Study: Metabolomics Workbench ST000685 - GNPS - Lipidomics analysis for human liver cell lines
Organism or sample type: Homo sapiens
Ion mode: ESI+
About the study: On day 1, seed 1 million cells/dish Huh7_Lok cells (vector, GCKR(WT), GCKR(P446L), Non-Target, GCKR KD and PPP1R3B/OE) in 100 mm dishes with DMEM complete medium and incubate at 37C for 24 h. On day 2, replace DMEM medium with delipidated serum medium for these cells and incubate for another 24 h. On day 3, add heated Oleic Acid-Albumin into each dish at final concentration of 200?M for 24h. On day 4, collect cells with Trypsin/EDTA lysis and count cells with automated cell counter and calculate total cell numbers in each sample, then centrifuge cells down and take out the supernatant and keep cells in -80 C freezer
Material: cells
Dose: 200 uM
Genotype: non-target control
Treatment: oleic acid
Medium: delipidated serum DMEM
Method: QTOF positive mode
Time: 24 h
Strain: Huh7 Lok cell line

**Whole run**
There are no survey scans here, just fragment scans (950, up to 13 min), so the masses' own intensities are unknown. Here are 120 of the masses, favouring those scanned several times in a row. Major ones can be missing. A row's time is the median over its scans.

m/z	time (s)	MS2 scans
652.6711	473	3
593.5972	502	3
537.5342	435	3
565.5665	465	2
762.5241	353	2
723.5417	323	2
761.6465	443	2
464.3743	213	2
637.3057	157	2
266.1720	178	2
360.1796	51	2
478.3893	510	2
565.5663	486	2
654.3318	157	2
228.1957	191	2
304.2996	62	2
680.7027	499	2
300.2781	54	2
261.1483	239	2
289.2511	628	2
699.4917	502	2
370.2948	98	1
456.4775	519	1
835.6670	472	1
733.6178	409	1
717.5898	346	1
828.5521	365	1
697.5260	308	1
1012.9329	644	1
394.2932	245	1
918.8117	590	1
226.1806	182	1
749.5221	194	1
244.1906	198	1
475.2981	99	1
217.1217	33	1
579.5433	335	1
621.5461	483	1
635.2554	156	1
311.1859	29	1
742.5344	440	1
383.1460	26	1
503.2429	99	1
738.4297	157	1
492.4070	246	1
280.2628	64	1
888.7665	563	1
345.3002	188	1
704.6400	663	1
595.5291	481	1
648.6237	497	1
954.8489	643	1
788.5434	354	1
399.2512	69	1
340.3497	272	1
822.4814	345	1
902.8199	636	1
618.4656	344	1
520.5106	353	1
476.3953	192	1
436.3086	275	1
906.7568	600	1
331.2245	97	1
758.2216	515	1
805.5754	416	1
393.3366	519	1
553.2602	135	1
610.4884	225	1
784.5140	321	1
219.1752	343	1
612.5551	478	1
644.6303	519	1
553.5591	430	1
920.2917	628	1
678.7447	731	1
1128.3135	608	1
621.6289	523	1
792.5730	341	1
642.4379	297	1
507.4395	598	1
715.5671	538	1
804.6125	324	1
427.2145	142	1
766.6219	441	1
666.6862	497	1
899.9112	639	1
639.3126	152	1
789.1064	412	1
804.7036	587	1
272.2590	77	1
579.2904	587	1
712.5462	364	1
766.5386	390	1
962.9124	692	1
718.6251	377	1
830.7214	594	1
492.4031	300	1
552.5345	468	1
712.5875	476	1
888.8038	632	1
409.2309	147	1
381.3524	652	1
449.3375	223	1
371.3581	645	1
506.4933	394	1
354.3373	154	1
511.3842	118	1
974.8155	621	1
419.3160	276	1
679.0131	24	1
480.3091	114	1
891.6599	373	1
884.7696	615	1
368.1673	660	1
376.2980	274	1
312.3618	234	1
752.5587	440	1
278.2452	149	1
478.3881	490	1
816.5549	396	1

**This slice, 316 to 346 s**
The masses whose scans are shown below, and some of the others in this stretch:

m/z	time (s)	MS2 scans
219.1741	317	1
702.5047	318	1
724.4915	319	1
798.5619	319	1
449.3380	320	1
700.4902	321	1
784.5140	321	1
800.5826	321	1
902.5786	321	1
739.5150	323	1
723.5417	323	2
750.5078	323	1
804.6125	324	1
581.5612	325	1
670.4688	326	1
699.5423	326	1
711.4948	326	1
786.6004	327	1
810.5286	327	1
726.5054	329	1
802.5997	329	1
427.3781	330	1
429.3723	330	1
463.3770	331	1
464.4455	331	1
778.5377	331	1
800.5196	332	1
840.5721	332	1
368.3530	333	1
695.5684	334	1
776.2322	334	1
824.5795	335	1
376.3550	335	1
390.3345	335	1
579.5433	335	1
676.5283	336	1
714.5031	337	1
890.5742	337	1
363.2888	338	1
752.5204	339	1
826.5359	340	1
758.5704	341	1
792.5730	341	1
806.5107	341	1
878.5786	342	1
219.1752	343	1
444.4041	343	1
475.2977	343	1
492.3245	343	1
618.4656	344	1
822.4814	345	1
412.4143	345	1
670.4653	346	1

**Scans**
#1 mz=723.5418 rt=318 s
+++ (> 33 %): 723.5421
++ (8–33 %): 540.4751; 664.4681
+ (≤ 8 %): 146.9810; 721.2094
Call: Tentatively the lipid SM 34:2;O2 (C39H77N2O6P, [M+Na]+).
Annotated peaks:
723.5421 precursor
664.4681 C36H68NNaO6P+ (C3H9N lost)

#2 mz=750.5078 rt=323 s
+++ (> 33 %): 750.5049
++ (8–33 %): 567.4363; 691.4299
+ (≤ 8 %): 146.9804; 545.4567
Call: Likely formula C40H74NO8P ([M+Na]+, ion C40H74NNaO8P+).
Annotated peaks:
750.5049 precursor
691.4299 C37H65NaO8P+ (C3H9N lost)
146.9804 C2H5NaO4P+

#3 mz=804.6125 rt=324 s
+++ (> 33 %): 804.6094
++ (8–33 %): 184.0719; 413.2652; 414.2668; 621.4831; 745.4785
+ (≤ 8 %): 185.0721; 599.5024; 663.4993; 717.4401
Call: Tentatively the lipid PC 36:1;O (C44H86NO9P, [M+H]+). This scan alone may not settle the call.
Annotated peaks:
804.6094 precursor
621.4831 C34H70O7P+ (C10H17NO2 lost)
184.0719 C5H15NO4P+

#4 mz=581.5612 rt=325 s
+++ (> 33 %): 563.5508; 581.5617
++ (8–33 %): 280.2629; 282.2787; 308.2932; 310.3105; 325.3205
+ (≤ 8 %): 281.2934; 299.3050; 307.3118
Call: Likely formula C36H72N2O3 ([M+H]+, ion C36H73N2O3+). Likely class: Fatty Acyls.
Annotated peaks:
581.5617 precursor
563.5508 C36H71N2O2+ (H2O lost)
325.3205 C20H41N2O+
310.3105 C20H40NO+
308.2932 C20H38NO+
299.3050 C18H39N2O+
282.2787 C18H36NO+
281.2934 C18H37N2+
280.2629 C18H34NO+

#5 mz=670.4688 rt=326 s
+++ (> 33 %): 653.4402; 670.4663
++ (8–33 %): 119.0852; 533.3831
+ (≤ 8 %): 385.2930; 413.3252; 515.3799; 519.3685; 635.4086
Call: Likely formula C40H60O7 ([M+NH4]+, ion C40H64NO7+).
Annotated peaks:
670.4663 precursor
653.4402 C40H61O7+ (NH3 lost)
533.3831 C32H53O6+ (C8H11NO lost)
413.3252 C24H45O5+
119.0852 C9H11+

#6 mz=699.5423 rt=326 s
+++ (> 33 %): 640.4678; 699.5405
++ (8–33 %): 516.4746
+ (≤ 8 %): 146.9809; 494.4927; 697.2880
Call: Likely formula C37H77N2O6P ([M+Na]+, ion C37H77N2NaO6P+).
Annotated peaks:
699.5405 precursor
640.4678 C34H68NNaO6P+ (C3H9N lost)
494.4927 C32H64NO2+
146.9809 C2H5NaO4P+

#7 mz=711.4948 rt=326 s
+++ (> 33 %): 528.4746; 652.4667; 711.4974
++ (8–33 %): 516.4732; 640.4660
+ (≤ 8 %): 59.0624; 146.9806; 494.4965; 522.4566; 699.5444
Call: Tentative composition C42H67N2O7+. This ion alone may not settle the call.
Annotated peaks:
711.4974 precursor
652.4667 C41H64O6+•
640.4660 C40H64O6+•
528.4746 C35H62NO2+ (C7H5NO5 lost)

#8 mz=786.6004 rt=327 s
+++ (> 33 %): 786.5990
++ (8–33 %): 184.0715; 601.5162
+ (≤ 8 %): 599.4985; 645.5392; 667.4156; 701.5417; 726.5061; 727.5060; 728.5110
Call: [M+H]+ of PC 36:2, C44H84NO8P (rule-based lipid annotation).
Annotated peaks:
786.5990 precursor
701.5417 C40H78O7P+ (C4H7NO lost)
645.5392 C41H73O5+
601.5162 C39H69O4+
184.0715 C5H15NO4P+

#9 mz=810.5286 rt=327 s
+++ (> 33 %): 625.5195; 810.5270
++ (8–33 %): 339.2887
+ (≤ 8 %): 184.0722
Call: [M+H]+ of PS 38:5, C44H76NO10P (rule-based lipid annotation).
Annotated peaks:
810.5270 precursor
625.5195 C41H69O4+ (C3H8NO6P lost)
339.2887 C21H39O3+

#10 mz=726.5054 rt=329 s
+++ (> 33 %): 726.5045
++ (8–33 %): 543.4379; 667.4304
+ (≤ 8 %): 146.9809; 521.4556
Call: Lipid PC 30:1 (C38H74NO8P, [M+Na]+); chains and positions are not fixed.
Annotated peaks:
726.5045 precursor
667.4304 C35H65NaO8P+ (C3H9N lost)
521.4556 C33H61O4+
146.9809 C2H5NaO4P+

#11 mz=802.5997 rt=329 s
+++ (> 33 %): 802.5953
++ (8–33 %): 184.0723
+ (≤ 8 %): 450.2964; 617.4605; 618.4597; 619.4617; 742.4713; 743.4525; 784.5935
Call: Tentative composition C44H85NO9P+.
Annotated peaks:
802.5953 precursor
450.2964 C22H45NO6P+
184.0723 C5H15NO4P+

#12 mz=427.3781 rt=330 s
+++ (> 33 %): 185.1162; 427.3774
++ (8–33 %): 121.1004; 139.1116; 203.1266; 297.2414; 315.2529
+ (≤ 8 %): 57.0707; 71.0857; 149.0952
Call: Level 3: related to the [M+H]+ ion of Di(2-ethylhexyl) adipate, CCCCC(CC)COC(=O)CCCCC(=O)OCC(CC)CCCC, with +C4H8 (+56.0626 Da). Ion C26H51O4+, neutral C26H50O4. Treat the relationship as a lead only.
Annotated peaks:
427.3774 precursor
315.2529 C18H35O4+ (C8H16 lost)
297.2414 C18H33O3+ (C8H18O lost)
203.1266 C10H19O4+
185.1162 C10H17O3+
71.0857 C5H11+
57.0707 C4H9+

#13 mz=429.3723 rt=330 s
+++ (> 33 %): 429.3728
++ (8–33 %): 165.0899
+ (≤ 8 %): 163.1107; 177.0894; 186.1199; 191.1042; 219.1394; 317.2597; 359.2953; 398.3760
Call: Ion formula C29H49O2+; adduct and structure open.
Annotated peaks:
429.3728 precursor
359.2953 C24H39O2+ (C5H10 lost)
177.0894 C11H13O2+
165.0899 C10H13O2+
163.1107 C11H15O+

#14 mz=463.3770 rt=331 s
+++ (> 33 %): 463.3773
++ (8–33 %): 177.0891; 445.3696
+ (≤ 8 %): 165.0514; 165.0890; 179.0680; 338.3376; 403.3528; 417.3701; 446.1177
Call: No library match. No confident formula. Precursor loses CH2O2 to 417.3701, C2H4O2 to 403.3528.

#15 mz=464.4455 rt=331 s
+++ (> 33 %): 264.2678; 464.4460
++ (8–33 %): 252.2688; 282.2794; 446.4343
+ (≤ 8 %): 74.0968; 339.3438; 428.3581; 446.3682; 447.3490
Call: ceramide; Cer 18:1;O2/12:0; C30H59NO3; [M+H-H2O]+.
Annotated peaks:
464.4460 precursor
446.4343 C30H56NO+ (H2O lost)
282.2794 C18H36NO+ (C12H22O lost)
264.2678 C18H34N+
252.2688 C17H34N+
74.0968 C4H12N+

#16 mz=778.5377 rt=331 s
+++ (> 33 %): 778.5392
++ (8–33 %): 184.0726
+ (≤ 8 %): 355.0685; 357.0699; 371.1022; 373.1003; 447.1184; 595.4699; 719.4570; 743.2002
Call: Likely formula C44H76NO8P ([M+H]+, ion C44H77NO8P+).
Annotated peaks:
778.5392 precursor
719.4570 C41H68O8P+ (C3H9N lost)
371.1022 C20H20O5P+
184.0726 C5H15NO4P+

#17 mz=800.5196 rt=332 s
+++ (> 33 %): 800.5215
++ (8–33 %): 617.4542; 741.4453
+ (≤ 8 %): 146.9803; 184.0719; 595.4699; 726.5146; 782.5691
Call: Elutes with scan 16, and the two masses fit one molecule, C44H76NO8P, as [M+H]+ there and [M+Na]+ here. Tentatively the lipid PC 36:6 (C44H76NO8P, [M+Na]+).
Annotated peaks:
800.5215 precursor
741.4453 C41H67NaO8P+ (C3H9N lost)
146.9803 C2H5NaO4P+

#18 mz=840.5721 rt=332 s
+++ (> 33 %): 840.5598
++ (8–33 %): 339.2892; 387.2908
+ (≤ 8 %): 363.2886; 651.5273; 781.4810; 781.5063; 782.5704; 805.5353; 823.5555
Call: Ion formula C46H83NO10P+; adduct and structure open.
Annotated peaks:
805.5353 C46H78O9P+ (H2O + NH3 lost)
363.2886 C23H39O3+
339.2892 C21H39O3+

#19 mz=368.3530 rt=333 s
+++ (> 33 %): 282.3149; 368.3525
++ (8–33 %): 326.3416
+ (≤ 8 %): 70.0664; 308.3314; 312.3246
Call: Ion formula C23H46NO2+; adduct and structure open.
Annotated peaks:
368.3525 precursor
326.3416 C21H44NO+ (C2H2O lost)
308.3314 C21H42N+ (C2H4O2 lost)
282.3149 C19H40N+ (C4H6O2 lost)

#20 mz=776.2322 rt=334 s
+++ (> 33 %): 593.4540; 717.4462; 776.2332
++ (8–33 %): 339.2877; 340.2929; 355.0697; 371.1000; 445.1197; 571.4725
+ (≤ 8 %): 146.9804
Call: Likely siloxane background ion. This scan alone may not settle the call.

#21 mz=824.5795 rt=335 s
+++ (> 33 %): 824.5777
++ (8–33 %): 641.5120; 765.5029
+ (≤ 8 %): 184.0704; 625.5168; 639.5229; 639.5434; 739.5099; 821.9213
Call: Tentatively the lipid PC 36:2;O (C44H84NO9P, [M+Na]+). This scan alone may not settle the call.
Annotated peaks:
824.5777 precursor
765.5029 C41H75NaO9P+ (C3H9N lost)

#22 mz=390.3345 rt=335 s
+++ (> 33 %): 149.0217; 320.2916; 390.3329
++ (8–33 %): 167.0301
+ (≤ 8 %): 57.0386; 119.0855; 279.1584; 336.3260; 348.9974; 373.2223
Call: Ion formula C23H45NNaO2+; adduct and structure open. This ion alone may not settle the call.
Annotated peaks:
390.3329 precursor
336.3260 C22H42NO+ (CH3NaO lost)
119.0855 C9H11+

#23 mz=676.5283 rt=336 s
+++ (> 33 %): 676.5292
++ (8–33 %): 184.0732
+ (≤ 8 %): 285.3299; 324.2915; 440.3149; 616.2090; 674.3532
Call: Level 3: PC O-29:1 | C37H74NO7P | [M+H]+. Sum composition; the individual chains are not resolved.
Annotated peaks:
676.5292 precursor
184.0732 C5H15NO4P+

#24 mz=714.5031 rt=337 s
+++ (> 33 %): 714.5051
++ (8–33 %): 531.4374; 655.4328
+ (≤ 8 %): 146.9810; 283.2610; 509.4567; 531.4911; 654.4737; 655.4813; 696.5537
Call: Likely formula C37H74NO8P ([M+Na]+, ion C37H74NNaO8P+).
Annotated peaks:
714.5051 precursor
655.4328 C34H65NaO8P+ (C3H9N lost)
283.2610 C18H35O2+
146.9810 C2H5NaO4P+

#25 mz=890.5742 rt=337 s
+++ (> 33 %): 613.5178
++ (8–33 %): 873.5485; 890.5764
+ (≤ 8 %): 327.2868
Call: Likely formula C46H81O13P ([M+NH4]+, ion C46H85NO13P+).
Annotated peaks:
890.5764 precursor
873.5485 C46H82O13P+ (NH3 lost)
613.5178 C40H69O4+
327.2868 C20H39O3+

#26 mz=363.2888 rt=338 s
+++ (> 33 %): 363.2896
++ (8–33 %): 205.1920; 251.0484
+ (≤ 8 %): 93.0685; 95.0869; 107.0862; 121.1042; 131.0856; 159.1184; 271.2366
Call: Tentative composition C23H39O3+.

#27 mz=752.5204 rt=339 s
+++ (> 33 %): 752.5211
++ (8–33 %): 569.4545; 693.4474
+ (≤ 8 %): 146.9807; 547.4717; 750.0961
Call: Likely formula C40H76NO8P ([M+Na]+, ion C40H76NNaO8P+). Likely class: Glycerophospholipids.
Annotated peaks:
752.5211 precursor
693.4474 C37H67NaO8P+ (C3H9N lost)
547.4717 C35H63O4+
146.9807 C2H5NaO4P+

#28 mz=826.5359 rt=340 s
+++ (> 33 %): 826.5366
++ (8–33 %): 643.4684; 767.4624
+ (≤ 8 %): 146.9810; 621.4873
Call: Likely formula C46H78NO8P ([M+Na]+, ion C46H78NNaO8P+). Likely class: Glycerophospholipids.
Annotated peaks:
826.5366 precursor
767.4624 C43H69NaO8P+ (C3H9N lost)
621.4873 C41H65O4+
146.9810 C2H5NaO4P+

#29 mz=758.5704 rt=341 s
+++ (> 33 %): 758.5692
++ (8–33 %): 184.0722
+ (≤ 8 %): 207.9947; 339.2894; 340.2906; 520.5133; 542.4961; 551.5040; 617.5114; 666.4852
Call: [M+H]+ of PC 34:2, C42H80NO8P (rule-based lipid annotation).
Annotated peaks:
758.5692 precursor
617.5114 C39H69O5+
551.5040 C35H67O4+
339.2894 C21H39O3+
184.0722 C5H15NO4P+

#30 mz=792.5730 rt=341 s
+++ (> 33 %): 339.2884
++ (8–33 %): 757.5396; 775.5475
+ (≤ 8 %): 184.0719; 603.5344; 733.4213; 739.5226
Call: Likely formula C42H79O10P ([M+NH4]+, ion C42H83NO10P+). Likely class: Glycerophospholipids.
Annotated peaks:
775.5475 C42H80O10P+ (NH3 lost)
757.5396 C42H78O9P+ (H2O + NH3 lost)
739.5226 C42H76O8P+ (2 H2O + NH3 lost)
339.2884 C21H39O3+
184.0719 C5H15NO4P+

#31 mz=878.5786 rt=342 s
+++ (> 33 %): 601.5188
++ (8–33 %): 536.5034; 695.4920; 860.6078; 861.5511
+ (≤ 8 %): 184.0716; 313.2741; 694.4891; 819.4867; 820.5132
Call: phosphatidylinositol; PI 36:3; C45H81O13P; [M+NH4]+.
Annotated peaks:
861.5511 C45H82O13P+ (NH3 lost)
694.4891 C39H68NO9+
601.5188 C39H69O4+
536.5034 C34H66NO3+
313.2741 C19H37O3+

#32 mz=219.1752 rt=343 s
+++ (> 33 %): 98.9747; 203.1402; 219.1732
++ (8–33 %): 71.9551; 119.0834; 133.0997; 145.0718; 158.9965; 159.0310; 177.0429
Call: Ion formula C15H23O+; adduct and structure open. This scan alone may not settle the call. Some main peaks are unassigned, so the spectrum may be mixed.

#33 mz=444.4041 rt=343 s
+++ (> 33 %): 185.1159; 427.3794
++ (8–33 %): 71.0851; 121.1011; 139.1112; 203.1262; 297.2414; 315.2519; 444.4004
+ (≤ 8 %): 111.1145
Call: Likely formula C26H50O4 ([M+NH4]+, ion C26H54NO4+).
Annotated peaks:
444.4004 precursor
427.3794 C26H51O4+ (NH3 lost)
315.2519 C18H35O4+ (C8H19N lost)
203.1262 C10H19O4+
185.1159 C10H17O3+
139.1112 C9H15O+
121.1011 C9H13+
71.0851 C5H11+

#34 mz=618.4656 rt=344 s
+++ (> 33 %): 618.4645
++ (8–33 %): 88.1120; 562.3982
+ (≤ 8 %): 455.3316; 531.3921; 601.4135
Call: Tentatively the lipid LPC O-24:0 (C32H68NO6P, [M+Na]+). What was isolated is the M+2 isotope of that ion.

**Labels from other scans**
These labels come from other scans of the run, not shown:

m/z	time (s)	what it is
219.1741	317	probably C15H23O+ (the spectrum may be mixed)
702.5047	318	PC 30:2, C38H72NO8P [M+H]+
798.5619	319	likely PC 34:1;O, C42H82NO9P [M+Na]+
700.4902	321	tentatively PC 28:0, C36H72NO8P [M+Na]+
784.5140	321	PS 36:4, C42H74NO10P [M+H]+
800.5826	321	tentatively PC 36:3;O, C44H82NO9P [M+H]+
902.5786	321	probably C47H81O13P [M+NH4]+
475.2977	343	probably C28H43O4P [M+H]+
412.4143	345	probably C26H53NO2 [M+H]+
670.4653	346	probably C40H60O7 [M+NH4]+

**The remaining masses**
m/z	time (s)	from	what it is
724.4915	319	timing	probably [M+Na]+ of the molecule that gives 702.5047 (PC 30:2)
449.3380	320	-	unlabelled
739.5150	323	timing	probably [M+K]+ of the molecule that gives 723.5417 (tentatively SM 34:2;O2)
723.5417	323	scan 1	tentatively SM 34:2;O2, C39H77N2O6P [M+Na]+
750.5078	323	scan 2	probably C40H74NO8P [M+Na]+
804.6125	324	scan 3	tentatively PC 36:1;O, C44H86NO9P [M+H]+
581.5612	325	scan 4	probably C36H72N2O3 [M+H]+
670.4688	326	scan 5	probably C40H60O7 [M+NH4]+
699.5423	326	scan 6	probably C37H77N2O6P [M+Na]+
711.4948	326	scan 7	tentatively C42H67N2O7+
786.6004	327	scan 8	PC 36:2, C44H84NO8P [M+H]+
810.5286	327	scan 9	PS 38:5, C44H76NO10P [M+H]+
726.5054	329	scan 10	PC 30:1, C38H74NO8P [M+Na]+
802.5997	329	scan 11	tentatively C44H85NO9P+
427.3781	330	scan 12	probably C26H50O4 [M+H]+
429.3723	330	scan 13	C29H49O2+
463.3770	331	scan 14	unlabelled
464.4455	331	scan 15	Cer 18:1;O2/12:0, C30H59NO3 [M+H-H2O]+
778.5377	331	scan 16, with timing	probably [M+H]+ of the molecule that gives 800.5196 (tentatively PC 36:6)
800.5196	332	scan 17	tentatively PC 36:6, C44H76NO8P [M+Na]+
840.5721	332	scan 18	C46H83NO10P+
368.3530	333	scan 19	C23H46NO2+
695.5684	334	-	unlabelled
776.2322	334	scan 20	probably a siloxane background ion
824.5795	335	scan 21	tentatively PC 36:2;O, C44H84NO9P [M+Na]+
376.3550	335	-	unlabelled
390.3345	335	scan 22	probably C23H45NNaO2+
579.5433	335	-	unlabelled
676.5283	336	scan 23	PC O-29:1, C37H74NO7P [M+H]+
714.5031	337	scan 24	probably C37H74NO8P [M+Na]+
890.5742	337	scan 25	probably C46H81O13P [M+NH4]+
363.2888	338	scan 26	tentatively C23H39O3+
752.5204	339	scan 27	probably C40H76NO8P [M+Na]+
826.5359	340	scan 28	probably C46H78NO8P [M+Na]+
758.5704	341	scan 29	PC 34:2, C42H80NO8P [M+H]+
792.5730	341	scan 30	probably C42H79O10P [M+NH4]+
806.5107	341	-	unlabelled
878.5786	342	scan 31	PI 36:3, C45H81O13P [M+NH4]+
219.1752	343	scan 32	probably C15H23O+ (the spectrum may be mixed)
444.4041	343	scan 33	probably C26H50O4 [M+NH4]+
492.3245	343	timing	probably [M+NH4]+ of the molecule that gives 475.2977 (C28H43O4P)
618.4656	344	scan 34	perhaps an isotope peak of C32H68NNaO6P+
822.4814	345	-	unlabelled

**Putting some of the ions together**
- At 318 s, 2 masses probably come from one molecule, PC 30:2 (C38H72NO8P): 702.5047 [M+H]+ and 724.4915 [M+Na]+.
- At 323 s, 2 masses probably come from one molecule, tentatively SM 34:2;O2 (C39H77N2O6P): 723.5417 [M+Na]+ and 739.5150 [M+K]+.
- At 332 s, 2 masses probably come from one molecule, tentatively PC 36:6 (C44H76NO8P): 800.5196 [M+Na]+ and 778.5377 [M+H]+.
- At 343 s, 2 masses probably come from one molecule, C28H43O4P: 475.2977 [M+H]+ and 492.3245 [M+NH4]+.